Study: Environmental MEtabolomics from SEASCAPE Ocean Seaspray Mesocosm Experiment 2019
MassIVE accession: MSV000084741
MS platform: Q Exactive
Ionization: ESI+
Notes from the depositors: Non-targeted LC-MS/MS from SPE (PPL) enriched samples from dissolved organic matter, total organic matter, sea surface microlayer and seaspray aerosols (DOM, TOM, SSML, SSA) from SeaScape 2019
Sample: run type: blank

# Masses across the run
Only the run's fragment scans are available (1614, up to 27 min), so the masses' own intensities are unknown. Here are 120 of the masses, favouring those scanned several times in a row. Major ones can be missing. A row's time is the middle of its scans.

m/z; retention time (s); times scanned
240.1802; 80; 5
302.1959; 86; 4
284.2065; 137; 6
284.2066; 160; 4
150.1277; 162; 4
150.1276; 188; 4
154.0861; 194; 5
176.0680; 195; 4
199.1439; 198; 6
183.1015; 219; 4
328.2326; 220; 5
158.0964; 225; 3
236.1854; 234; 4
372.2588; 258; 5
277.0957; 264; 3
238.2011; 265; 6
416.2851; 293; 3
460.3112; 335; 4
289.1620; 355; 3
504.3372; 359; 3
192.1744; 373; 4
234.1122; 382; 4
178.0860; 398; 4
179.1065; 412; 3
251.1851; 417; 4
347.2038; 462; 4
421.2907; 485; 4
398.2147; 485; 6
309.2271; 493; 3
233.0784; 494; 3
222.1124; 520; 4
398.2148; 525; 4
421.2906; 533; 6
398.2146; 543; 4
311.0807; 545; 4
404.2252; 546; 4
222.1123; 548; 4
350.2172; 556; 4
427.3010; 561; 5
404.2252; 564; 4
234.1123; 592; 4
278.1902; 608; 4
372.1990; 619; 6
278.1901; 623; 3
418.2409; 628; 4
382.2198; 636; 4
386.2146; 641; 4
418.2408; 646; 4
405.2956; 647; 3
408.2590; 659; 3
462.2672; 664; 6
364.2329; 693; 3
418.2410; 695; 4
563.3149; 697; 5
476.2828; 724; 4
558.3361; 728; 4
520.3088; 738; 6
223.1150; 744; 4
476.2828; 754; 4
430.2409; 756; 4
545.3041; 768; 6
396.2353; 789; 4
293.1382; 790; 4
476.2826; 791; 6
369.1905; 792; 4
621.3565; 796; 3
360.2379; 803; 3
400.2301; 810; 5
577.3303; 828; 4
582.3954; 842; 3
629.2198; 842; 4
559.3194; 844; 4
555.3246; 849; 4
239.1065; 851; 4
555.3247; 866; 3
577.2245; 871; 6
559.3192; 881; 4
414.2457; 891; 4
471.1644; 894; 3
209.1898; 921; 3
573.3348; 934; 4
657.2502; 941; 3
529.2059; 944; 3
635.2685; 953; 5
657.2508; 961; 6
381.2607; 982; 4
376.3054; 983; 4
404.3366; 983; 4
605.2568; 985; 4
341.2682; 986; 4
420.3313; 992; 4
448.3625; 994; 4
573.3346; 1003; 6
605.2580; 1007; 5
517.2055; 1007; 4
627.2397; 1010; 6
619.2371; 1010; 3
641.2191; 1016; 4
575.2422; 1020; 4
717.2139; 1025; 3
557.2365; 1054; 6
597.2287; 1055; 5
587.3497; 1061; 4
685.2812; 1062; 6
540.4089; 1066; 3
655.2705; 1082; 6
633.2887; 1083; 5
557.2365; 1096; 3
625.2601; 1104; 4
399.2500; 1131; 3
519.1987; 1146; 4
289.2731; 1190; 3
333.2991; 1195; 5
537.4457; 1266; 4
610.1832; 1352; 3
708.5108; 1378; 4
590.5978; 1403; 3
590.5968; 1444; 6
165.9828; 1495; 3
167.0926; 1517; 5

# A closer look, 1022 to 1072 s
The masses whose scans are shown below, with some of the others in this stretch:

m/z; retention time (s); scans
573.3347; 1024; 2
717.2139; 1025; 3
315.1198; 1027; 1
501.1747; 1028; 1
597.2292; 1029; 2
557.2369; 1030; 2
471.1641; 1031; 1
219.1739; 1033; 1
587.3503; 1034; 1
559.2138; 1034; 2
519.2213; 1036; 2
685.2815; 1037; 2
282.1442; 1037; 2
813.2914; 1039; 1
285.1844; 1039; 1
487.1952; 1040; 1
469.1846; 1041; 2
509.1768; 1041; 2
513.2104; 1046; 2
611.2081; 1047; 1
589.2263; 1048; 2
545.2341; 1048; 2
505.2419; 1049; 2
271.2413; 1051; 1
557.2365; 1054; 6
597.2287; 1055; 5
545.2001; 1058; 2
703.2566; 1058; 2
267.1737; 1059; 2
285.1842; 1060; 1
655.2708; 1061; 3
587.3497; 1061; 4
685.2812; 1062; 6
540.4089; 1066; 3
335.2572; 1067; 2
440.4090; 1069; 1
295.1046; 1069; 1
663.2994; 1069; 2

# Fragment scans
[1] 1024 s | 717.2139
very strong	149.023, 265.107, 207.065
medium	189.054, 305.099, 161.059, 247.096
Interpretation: Ion formula probably C36H38NaO14+. Class: Carboxylic acids and derivatives.
Structure candidates for C36H38O14 [M+Na]+, most likely first:
- CC(O)COC(=O)c1ccc(C(=O)OCC(C)OC(=O)c2ccc(C(=O)OCC(C)OC(=O)c3ccc(C(=O)OCC(C)O)cc3)cc2)cc1 (0.13)
- CC(O)COC(=O)c1ccccc1C(=O)OCC(C)OC(=O)c1ccccc1C(=O)OC(C)COC(=O)c1ccccc1C(=O)OCC(C)O (in silico) (0.06)
- CC(O)COC(=O)c1ccccc1C(=O)OC(C)COC(=O)c1ccccc1C(=O)OCC(C)OC(=O)c1ccccc1C(=O)OCC(C)O (in silico) (0.03)
- something else (0.78)

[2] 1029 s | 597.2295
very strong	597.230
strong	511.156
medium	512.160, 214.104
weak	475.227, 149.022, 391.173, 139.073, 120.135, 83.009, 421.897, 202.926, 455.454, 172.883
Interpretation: Ion formula probably C30H38NaO11+.

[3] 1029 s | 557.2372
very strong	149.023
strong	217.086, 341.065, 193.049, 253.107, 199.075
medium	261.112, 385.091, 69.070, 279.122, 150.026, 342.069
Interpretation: Ion formula probably C30H37O10+.

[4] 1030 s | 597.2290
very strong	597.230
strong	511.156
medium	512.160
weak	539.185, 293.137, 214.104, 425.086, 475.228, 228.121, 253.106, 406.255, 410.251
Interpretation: Ion formula probably C30H38NaO11+. This scan alone may not settle the call.

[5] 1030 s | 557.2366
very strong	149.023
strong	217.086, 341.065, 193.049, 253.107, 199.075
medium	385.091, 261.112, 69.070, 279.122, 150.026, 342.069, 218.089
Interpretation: Ion formula probably C30H37O10+.

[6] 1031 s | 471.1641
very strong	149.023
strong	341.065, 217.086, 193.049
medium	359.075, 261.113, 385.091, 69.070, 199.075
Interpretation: The ion is best explained as C25H27O9+.

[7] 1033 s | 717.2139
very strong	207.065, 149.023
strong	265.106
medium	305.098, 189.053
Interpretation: Ion formula probably C36H38NaO14+. Class: Carboxylic acids and derivatives.
Structure candidates for C36H38O14 [M+Na]+, most likely first:
- CC(O)COC(=O)c1ccc(C(=O)OCC(C)OC(=O)c2ccc(C(=O)OCC(C)OC(=O)c3ccc(C(=O)OCC(C)O)cc3)cc2)cc1 (0.13)
- CC(O)COC(=O)c1ccccc1C(=O)OCC(C)OC(=O)c1ccccc1C(=O)OC(C)COC(=O)c1ccccc1C(=O)OCC(C)O (in silico) (0.06)
- CC(O)COC(=O)c1ccccc1C(=O)OC(C)COC(=O)c1ccccc1C(=O)OCC(C)OC(=O)c1ccccc1C(=O)OCC(C)O (in silico) (0.03)
- something else (0.78)

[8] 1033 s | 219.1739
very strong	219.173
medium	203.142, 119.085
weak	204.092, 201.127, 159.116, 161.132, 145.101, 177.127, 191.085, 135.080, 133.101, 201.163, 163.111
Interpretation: Ion formula C15H23O+; adduct and structure open.

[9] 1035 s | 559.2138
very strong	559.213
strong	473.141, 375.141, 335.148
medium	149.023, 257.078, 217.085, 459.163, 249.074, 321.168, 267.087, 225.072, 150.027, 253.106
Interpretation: C27H36NaO11+; most likely C27H36O11 as [M+Na]+. No structure assigned.

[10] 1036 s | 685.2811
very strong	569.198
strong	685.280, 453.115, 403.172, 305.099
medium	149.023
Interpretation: Ion formula probably C34H46NaO13+.

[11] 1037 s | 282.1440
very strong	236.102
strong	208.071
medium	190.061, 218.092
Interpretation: Mass differences fit C2H6O to 236.102. [M+H]+ of C13H19N3O4; best candidate, uncertain: CCOC(=O)C(=CNc1cc(C)nn1C)C(=O)OCC.
Structure candidates for C13H19N3O4 [M+H]+, most likely first:
- CCOC(=O)C(=CNc1cc(C)nn1C)C(=O)OCC (0.52)
- CCOC(=O)C(=CNc1ccnn1CC)C(=O)OCC (0.06)
- CCOC(=O)Nc1cc(NC(=O)OCC)c(C)nc1C (0.05)
- something else (0.37)

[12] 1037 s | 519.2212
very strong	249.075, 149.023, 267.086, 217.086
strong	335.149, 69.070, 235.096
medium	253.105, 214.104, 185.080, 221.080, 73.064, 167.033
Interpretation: Comes out with scan 9, and together they fit one molecule, C27H36O11, as [M+Na]+ there and [M+H-H2O]+ here. Going by this scan only: Low-mass fragments fit 73.064 C4H9O+, 69.070 C5H9+. No formula scored well. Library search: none.

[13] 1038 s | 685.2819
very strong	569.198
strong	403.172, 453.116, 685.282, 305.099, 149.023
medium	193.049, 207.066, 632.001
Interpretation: Ion formula probably C34H46NaO13+.

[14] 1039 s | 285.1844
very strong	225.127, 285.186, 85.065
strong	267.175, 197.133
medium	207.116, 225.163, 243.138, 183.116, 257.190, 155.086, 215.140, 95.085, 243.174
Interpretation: Ion formula C19H25O2+; adduct and structure open.

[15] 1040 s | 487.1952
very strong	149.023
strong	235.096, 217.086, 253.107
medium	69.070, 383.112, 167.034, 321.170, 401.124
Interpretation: Ion formula C26H31O9+; adduct and structure open.

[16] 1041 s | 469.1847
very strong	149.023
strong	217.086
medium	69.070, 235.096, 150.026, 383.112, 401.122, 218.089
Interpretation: Ion formula probably C26H29O8+.

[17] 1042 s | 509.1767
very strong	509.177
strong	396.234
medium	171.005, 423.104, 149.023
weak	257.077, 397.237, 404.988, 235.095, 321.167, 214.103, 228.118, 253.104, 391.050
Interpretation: Ion formula probably C26H30NaO9+.

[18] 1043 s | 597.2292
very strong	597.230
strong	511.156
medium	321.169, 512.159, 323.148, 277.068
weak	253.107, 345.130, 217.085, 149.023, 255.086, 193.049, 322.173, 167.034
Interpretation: C30H38NaO11+; most likely C30H38O11 as [M+Na]+. No structure assigned. This ion alone may not settle the call.

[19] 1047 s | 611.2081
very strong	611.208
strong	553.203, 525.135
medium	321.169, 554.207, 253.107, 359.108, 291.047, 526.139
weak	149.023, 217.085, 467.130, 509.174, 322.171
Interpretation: C30H36NaO12+; most likely C30H36O12 as [M+Na]+. No structure assigned.

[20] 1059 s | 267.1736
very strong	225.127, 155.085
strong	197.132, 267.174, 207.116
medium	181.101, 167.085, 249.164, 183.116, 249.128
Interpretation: Ion formula C19H23O+; adduct and structure open.

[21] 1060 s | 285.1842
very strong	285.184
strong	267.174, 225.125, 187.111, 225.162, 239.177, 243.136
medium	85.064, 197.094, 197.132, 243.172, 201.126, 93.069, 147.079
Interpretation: Mass differences fit H2O to 267.174, C2H4O2 to 225.162. Ion formula C19H25O2+; adduct and structure open.

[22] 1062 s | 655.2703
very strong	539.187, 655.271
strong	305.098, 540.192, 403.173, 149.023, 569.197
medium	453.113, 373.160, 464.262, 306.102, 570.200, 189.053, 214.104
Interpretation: C33H44NaO12+; most likely C33H44O12 as [M+Na]+. No structure assigned.

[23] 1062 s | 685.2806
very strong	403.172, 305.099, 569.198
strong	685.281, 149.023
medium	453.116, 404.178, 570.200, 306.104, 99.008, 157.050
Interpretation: C34H46NaO13+; most likely C34H46O13 as [M+Na]+. No structure assigned.

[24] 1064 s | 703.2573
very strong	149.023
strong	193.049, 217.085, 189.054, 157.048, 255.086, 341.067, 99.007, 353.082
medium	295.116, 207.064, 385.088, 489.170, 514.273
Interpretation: C33H44NaO15+; most likely C33H44O15 as [M+Na]+. No structure assigned. This scan alone may not settle the call.

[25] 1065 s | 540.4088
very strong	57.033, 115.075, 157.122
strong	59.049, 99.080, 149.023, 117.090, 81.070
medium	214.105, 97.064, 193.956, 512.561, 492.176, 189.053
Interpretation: C27H58NO9+; most likely C27H54O9 as [M+NH4]+. No structure assigned. Class: Organooxygen compounds.
Structure candidates for C27H54O9 [M+NH4]+, most likely first:
- C=CCOCC(C)OCC(C)OCC(C)OCC(C)OCC(C)OCC(C)OCC(C)OCC(C)O (in silico) (0.19)
- C=CCOC(C)COC(C)COC(C)COC(C)COC(C)COC(C)COC(C)COC(C)CO (in silico) (0.03)
- something else (0.78)

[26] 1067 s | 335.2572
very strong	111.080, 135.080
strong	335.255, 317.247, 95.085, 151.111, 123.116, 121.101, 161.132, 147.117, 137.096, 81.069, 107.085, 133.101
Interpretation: C21H35O3+; most likely C21H34O3 as [M+H]+. No structure assigned.

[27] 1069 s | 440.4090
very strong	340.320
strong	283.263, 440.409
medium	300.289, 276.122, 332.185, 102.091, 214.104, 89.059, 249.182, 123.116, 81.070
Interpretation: C27H54NO3+; most likely C27H53NO3 as [M+H]+. No structure assigned.
Structure candidates for C27H53NO3 [M+H]+, most likely first:
- CCCCCCCCCCCCCCCC(=O)OCCN1C(C)(C)CC(O)CC1(C)C (in silico) (0.20)
- something else (0.80)

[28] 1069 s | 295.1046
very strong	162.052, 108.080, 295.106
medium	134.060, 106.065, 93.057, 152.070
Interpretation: C15H14F3N2O+; most likely C15H13F3N2O as [M+H]+. No structure assigned. Class: Benzene and substituted derivatives.
Structure candidates for C15H13F3N2O [M+H]+, most likely first:
- 1-(4-methylphenyl)-3-[3-(trifluoromethyl)phenyl]urea, Cc1ccc(NC(=O)Nc2cccc(C(F)(F)F)c2)cc1 (0.48)
- 1-(2-methylphenyl)-3-[3-(trifluoromethyl)phenyl]urea, Cc1ccccc1NC(=O)Nc1cccc(C(F)(F)F)c1 (0.09)
- something else (0.43)

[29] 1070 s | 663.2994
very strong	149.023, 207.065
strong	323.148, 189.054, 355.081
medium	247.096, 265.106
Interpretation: C34H47O13+; most likely C34H46O13 as [M+H]+. No structure assigned. Class: Carboxylic acids and derivatives.

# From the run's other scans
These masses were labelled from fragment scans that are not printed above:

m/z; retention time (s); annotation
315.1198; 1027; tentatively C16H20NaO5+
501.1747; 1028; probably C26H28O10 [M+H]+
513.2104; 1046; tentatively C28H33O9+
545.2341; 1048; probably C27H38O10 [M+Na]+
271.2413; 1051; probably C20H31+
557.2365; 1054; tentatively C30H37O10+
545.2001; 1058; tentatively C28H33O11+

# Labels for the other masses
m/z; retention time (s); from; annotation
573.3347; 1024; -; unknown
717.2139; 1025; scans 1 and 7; tentatively C36H38NaO14+
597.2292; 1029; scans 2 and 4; tentatively C30H38NaO11+
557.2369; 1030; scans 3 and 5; tentatively C30H37O10+
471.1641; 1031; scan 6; C25H27O9+
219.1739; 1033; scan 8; C15H23O+
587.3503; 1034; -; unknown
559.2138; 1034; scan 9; probably C27H36O11 [M+Na]+
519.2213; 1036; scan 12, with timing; probably [M+H-H2O]+ of the molecule that gives 559.2138 (C27H36O11)
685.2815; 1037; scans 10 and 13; tentatively C34H46NaO13+
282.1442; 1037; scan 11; tentatively CCOC(=O)C(=CNc1cc(C)nn1C)C(=O)OCC, C13H19N3O4 [M+H]+
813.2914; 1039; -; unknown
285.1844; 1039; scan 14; C19H25O2+
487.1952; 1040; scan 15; C26H31O9+
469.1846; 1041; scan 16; tentatively C26H29O8+
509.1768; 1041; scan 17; tentatively C26H30NaO9+
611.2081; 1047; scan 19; probably C30H36O12 [M+Na]+
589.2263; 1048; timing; probably [M+H]+ of the molecule that gives 611.2081 (C30H36O12)
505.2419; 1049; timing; probably [M+H-H2O]+ of the molecule that gives 545.2341 (C27H38O10)
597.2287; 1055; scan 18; probably C30H38O11 [M+Na]+
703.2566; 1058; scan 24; probably C33H44O15 [M+Na]+
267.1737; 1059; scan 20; C19H23O+
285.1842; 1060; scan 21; probably C19H25O2+
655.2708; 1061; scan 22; probably C33H44O12 [M+Na]+
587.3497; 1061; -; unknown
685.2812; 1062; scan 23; probably C34H46O13 [M+Na]+
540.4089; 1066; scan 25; probably C27H54O9 [M+NH4]+
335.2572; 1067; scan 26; probably C21H34O3 [M+H]+
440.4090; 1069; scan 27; probably C27H53NO3 [M+H]+
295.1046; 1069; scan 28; probably C15H13F3N2O [M+H]+
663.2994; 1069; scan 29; probably C34H46O13 [M+H]+

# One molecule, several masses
- At 1034 s, 2 masses probably come from one molecule, C27H36O11: 559.2138 [M+Na]+ and 519.2213 [M+H-H2O]+.
- At 1047 s, 2 masses probably come from one molecule, C30H36O12: 611.2081 [M+Na]+ and 589.2263 [M+H]+.
- At 1048 s, 2 masses probably come from one molecule, C27H38O10: 545.2341 [M+Na]+ and 505.2419 [M+H-H2O]+.